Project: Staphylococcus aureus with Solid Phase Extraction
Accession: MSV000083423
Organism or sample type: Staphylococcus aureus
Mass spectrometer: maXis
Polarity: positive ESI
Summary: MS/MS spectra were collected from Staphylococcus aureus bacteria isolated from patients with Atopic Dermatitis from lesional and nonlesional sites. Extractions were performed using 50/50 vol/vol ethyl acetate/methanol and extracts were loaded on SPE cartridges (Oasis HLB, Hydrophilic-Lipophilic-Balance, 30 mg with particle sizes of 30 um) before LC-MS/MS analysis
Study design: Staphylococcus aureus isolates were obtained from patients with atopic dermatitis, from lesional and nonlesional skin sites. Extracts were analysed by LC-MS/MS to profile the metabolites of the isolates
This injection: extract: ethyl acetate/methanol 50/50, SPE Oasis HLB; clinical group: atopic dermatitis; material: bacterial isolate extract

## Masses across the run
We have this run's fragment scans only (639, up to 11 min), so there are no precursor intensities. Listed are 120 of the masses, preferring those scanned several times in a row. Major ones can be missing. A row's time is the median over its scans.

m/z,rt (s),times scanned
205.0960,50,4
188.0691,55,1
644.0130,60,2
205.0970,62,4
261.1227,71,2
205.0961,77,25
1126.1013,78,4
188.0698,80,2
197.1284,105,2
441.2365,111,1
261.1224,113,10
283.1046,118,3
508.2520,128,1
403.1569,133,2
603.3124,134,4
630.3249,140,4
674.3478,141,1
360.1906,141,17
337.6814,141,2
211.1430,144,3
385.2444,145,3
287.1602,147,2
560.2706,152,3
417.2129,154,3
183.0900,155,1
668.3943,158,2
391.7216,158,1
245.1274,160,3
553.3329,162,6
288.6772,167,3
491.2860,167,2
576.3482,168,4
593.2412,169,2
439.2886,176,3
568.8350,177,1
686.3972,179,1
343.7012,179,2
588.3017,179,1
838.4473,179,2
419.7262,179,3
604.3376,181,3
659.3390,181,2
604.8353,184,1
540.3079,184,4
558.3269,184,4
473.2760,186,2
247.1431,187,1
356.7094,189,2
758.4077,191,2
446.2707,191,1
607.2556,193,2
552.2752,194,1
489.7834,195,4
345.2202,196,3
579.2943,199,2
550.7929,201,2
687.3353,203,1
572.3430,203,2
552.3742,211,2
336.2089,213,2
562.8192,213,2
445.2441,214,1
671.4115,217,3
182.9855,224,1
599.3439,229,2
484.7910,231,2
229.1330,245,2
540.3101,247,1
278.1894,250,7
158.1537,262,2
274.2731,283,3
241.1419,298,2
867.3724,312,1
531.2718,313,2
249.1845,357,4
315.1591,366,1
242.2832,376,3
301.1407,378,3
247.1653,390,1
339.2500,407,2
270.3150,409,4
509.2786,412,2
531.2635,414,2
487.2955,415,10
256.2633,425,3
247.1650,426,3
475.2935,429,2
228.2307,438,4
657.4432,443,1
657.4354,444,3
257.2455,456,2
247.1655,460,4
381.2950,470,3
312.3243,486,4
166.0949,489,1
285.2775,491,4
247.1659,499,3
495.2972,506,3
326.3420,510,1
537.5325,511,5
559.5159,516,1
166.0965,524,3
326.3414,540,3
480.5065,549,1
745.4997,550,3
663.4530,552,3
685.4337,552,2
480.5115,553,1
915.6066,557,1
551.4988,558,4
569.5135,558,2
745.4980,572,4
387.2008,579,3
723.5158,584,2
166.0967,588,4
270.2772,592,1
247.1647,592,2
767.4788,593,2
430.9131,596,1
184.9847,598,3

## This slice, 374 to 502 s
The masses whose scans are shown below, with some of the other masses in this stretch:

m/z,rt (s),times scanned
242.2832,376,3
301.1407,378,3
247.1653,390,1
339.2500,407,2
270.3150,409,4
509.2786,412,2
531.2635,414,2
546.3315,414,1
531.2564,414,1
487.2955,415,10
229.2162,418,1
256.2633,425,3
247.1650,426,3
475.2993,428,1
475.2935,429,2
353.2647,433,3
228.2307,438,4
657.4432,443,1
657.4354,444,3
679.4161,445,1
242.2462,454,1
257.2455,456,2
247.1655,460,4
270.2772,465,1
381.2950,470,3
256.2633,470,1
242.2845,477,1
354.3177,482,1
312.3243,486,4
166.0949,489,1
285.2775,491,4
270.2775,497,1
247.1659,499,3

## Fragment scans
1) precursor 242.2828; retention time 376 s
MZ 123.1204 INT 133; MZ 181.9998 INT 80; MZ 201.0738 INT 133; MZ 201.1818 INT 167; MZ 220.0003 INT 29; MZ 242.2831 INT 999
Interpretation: Tentative composition C16H36N+.

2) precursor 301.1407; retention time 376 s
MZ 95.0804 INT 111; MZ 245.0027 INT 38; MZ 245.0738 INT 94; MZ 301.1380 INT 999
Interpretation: Tentative composition C16H22NaO4+. A better scan would help confirm this.

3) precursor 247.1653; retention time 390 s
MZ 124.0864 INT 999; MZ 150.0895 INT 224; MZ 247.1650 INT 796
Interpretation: Tentative composition C12H19N6+. A better scan would help confirm this. (p = 0.86).
Peak assignments: 124.0864 = C6H10N3+ | 247.1650 = precursor

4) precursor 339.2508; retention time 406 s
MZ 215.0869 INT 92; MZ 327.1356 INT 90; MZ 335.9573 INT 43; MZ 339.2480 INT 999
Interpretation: Tentative composition C18H36NaO4+.

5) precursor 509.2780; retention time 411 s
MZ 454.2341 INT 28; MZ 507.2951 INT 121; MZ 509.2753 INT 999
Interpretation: Tentative composition C29H43NaO4P+. Another ion of the same compound would help confirm this.

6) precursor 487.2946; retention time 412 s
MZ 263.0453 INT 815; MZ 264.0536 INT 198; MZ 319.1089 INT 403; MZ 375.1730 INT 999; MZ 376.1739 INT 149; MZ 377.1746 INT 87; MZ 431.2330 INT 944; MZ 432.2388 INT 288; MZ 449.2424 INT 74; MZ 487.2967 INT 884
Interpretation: Tentatively CC(C)(C)c1cc2c(c(C(C)(C)C)c1)OP(=O)(O)Oc1c(cc(C(C)(C)C)cc1C(C)(C)C)C2 (C29H43O4P, [M+H]+). (p = 0.55).
Peak assignments: 319.1089 = C17H20O4P+ | 375.1730 = C21H28O4P+ | 431.2330 = C25H36O4P+ | 487.2967 = precursor
Ranked candidates for C29H43O4P [M+H]+: CC(C)(C)c1cc2c(c(C(C)(C)C)c1)OP(=O)(O)Oc1c(cc(C(C)(C)C)cc1C(C)(C)C)C2, p=55% | COP1(=O)Oc2c(cc(C(C)(C)C)cc2C(C)(C)C)-c2cc(C(C)(C)C)cc(C(C)(C)C)c2O1, p=3% | CC(C)(C)c1cc(C(C)(C)C)c2cc1Cc1cc(c(C(C)(C)C)cc1C(C)(C)C)OP(=O)(O)O2, p=3% | other, p=39%

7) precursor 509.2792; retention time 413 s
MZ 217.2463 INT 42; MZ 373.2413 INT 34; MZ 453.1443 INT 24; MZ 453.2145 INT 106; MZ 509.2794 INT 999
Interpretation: Elutes with scan 6, and together they fit one molecule, C29H43O4P, as [M+H]+ there and [M+Na]+ here. Tentatively CC(C)(C)c1cc2c(c(C(C)(C)C)c1)OP(=O)(O)Oc1c(cc(C(C)(C)C)cc1C(C)(C)C)C2 (C29H43O4P, [M+Na]+). (p = 0.51). Class: Organic phosphoric acids and derivatives. Another ion of the same compound would help confirm this.
Peak assignments: 453.2145 = C25H35NaO4P+ | 509.2794 = precursor

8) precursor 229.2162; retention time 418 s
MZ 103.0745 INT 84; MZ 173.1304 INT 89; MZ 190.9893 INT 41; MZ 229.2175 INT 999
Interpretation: Tentative composition C14H29O2+.

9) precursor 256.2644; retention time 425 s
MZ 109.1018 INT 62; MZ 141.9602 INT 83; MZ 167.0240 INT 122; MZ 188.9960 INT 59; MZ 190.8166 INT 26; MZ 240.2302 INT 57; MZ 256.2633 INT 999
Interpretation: Tentative composition C16H34NO+. A better scan would help confirm this.

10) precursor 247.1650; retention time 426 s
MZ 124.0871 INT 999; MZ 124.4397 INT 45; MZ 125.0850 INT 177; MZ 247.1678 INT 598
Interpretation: Composition C12H19N6+; not identified further. (p = 0.92).
Peak assignments: 124.0871 = C6H10N3+ | 247.1678 = precursor

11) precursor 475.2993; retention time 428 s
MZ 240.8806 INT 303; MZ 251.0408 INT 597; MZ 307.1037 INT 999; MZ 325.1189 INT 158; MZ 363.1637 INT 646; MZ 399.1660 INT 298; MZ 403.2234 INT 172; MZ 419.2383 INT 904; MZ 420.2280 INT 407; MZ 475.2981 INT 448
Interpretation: Tentative composition C28H44O4P+. A better scan would help confirm this. Some main peaks are unassigned, so the spectrum may be mixed.

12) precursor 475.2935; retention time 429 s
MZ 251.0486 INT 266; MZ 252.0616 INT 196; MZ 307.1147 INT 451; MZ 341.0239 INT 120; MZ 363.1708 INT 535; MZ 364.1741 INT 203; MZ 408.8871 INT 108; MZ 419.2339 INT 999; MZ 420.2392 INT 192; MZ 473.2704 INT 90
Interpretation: Composition C28H44O4P+; not identified further. A better scan would help confirm this.

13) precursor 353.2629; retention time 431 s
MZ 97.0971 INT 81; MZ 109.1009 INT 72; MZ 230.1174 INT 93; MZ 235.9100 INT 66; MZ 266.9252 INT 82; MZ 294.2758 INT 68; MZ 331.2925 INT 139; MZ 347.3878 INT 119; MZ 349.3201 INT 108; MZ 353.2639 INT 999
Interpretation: Composition C19H38NaO4+; not identified further. Another ion of the same compound would help confirm this.

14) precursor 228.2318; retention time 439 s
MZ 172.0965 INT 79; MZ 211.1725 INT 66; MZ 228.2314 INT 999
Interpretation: Tentative composition C14H30NO+. A better scan would help confirm this.

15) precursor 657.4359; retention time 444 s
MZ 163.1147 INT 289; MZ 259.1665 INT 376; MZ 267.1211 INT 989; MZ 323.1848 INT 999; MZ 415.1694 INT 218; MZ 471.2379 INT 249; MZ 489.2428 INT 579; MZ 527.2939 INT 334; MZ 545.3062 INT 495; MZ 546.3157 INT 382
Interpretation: Tentatively CC(C)(C)c1cc(CCC(=O)OCC(CO)(CO)COC(=O)CCc2cc(C(C)(C)C)c(O)c(C(C)(C)C)c2)cc(C(C)(C)C)c1O (C39H60O8, [M+H]+). (p = 0.51). Class: Benzene and substituted derivatives. A better scan would help confirm this.
Peak assignments: 259.1665 = C17H23O2+ | 267.1211 = C14H19O5+ | 323.1848 = C18H27O5+ | 415.1694 = C23H27O7+ | 471.2379 = C27H35O7+ | 489.2428 = C27H37O8+ | 527.2939 = C31H43O7+ | 545.3062 = C31H45O8+
Ranked candidates for C39H60O8 [M+H]+: CC(C)(C)c1cc(CCC(=O)OCC(CO)(CO)COC(=O)CCc2cc(C(C)(C)C)c(O)c(C(C)(C)C)c2)cc(C(C)(C)C)c1O, p=51% | CC(C)(C)c1cc(CCC(=O)OCC(C)(COC(=O)CCc2cc(C(C)(C)C)c(O)c(C(C)(C)C)c2)C(O)O)cc(C(C)(C)C)c1O, p=3% | other, p=46%

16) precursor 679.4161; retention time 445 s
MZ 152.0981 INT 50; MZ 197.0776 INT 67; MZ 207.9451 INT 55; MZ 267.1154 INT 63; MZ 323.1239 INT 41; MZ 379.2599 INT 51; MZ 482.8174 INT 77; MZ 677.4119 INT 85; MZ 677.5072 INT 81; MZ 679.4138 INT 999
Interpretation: Appears at about the same time as scan 15, and the two masses fit one molecule, C39H60O8, as [M+H]+ there and [M+Na]+ here. The ion is then C39H60NaO8+.

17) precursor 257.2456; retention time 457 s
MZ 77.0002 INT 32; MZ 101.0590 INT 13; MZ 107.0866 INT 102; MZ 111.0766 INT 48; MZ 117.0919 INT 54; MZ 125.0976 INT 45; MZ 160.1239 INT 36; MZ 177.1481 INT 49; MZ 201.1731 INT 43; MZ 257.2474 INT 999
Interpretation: Composition C16H33O2+; not identified further. A better scan would help confirm this.

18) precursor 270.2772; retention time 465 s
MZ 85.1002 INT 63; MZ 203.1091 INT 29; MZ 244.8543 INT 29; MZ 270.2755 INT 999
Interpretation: Tentative composition C17H36NO+. (p = 0.88).
Peak assignments: 85.1002 = C6H13+ | 270.2755 = precursor

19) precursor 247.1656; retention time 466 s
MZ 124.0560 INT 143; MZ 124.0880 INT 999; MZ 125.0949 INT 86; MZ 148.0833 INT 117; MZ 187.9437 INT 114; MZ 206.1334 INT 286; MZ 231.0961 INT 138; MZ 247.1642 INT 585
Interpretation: Composition C12H19N6+; not identified further. A better scan would help confirm this. (p = 0.95).
Peak assignments: 124.0880 = C6H10N3+ | 247.1642 = precursor

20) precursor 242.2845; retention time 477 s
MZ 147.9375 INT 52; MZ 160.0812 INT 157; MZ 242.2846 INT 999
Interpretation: Tentative composition C16H36N+. A better scan would help confirm this.

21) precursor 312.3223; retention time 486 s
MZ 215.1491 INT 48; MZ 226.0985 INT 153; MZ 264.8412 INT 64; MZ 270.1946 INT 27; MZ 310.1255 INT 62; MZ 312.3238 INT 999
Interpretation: Tentative composition C20H42NO+. A better scan would help confirm this.

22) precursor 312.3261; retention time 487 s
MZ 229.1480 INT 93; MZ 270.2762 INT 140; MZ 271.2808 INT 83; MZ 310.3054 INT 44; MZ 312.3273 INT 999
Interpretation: Tentative composition C20H42NO+.

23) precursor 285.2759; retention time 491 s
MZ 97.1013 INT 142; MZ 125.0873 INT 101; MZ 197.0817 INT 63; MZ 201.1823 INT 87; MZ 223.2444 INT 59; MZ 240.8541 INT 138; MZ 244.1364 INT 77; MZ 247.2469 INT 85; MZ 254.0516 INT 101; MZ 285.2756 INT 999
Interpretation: Composition C18H37O2+; not identified further. A better scan would help confirm this.

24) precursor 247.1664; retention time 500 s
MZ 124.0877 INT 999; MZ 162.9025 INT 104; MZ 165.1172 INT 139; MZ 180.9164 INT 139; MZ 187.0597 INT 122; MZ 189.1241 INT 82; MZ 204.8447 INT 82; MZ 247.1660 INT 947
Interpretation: Tentative composition C16H23O2+. A better scan would help confirm this. (p = 0.81)

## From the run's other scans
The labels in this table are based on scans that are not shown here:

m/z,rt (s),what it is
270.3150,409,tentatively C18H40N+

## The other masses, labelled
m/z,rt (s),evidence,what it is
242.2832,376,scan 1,tentatively C16H36N+
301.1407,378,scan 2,tentatively C16H22NaO4+
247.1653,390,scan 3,tentatively C12H19N6+
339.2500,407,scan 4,tentatively C18H36NaO4+
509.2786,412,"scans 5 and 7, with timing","probably [M+Na]+ of the molecule that gives 487.2955 (C29H43O4P), usually a lab contaminant"
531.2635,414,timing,"probably [M+2Na-H]+ of the molecule that gives 487.2955 (C29H43O4P), usually a lab contaminant"
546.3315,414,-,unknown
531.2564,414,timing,"probably [M+2Na-H]+ of the molecule that gives 487.2955 (C29H43O4P), usually a lab contaminant"
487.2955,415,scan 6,"tentatively CC(C)(C)c1cc2c(c(C(C)(C)C)c1)OP(=O)(O)Oc1c(cc(C(C)(C)C)cc1C(C)(C)C)C2, C29H43O4P [M+H]+, usually a lab contaminant"
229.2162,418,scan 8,tentatively C14H29O2+
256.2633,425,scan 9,tentatively C16H34NO+
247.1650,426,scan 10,C12H19N6+
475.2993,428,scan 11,tentatively C28H44O4P+ (the spectrum may be mixed)
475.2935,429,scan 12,probably C28H44O4P+
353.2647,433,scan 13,probably C19H38NaO4+
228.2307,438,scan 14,tentatively C14H30NO+
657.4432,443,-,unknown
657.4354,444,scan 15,"tentatively CC(C)(C)c1cc(CCC(=O)OCC(CO)(CO)COC(=O)CCc2cc(C(C)(C)C)c(O)c(C(C)(C)C)c2)cc(C(C)(C)C)c1O, C39H60O8 [M+H]+, usually a lab contaminant"
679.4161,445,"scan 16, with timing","probably [M+Na]+ of the molecule that gives 657.4354 (C39H60O8), usually a lab contaminant"
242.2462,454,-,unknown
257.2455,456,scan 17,probably C16H33O2+
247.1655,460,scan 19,probably C12H19N6+
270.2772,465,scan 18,tentatively C17H36NO+
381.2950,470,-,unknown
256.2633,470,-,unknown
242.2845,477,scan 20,tentatively C16H36N+
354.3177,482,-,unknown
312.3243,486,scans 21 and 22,tentatively C20H42NO+
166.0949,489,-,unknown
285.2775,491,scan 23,probably C18H37O2+
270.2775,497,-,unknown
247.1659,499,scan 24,tentatively C16H23O2+

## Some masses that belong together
- At 415 s, 4 masses probably come from one molecule, tentatively CC(C)(C)c1cc2c(c(C(C)(C)C)c1)OP(=O)(O)Oc1c(cc(C(C)(C)C)cc1C(C)(C)C)C2 (C29H43O4P), usually a lab contaminant: 487.2955 [M+H]+, 509.2786 [M+Na]+, 531.2564 [M+2Na-H]+ and 531.2635 [M+2Na-H]+.
- At 444 s, 2 masses probably come from one molecule, tentatively CC(C)(C)c1cc(CCC(=O)OCC(CO)(CO)COC(=O)CCc2cc(C(C)(C)C)c(O)c(C(C)(C)C)c2)cc(C(C)(C)C)c1O (C39H60O8), usually a lab contaminant: 657.4354 [M+H]+ and 679.4161 [M+Na]+.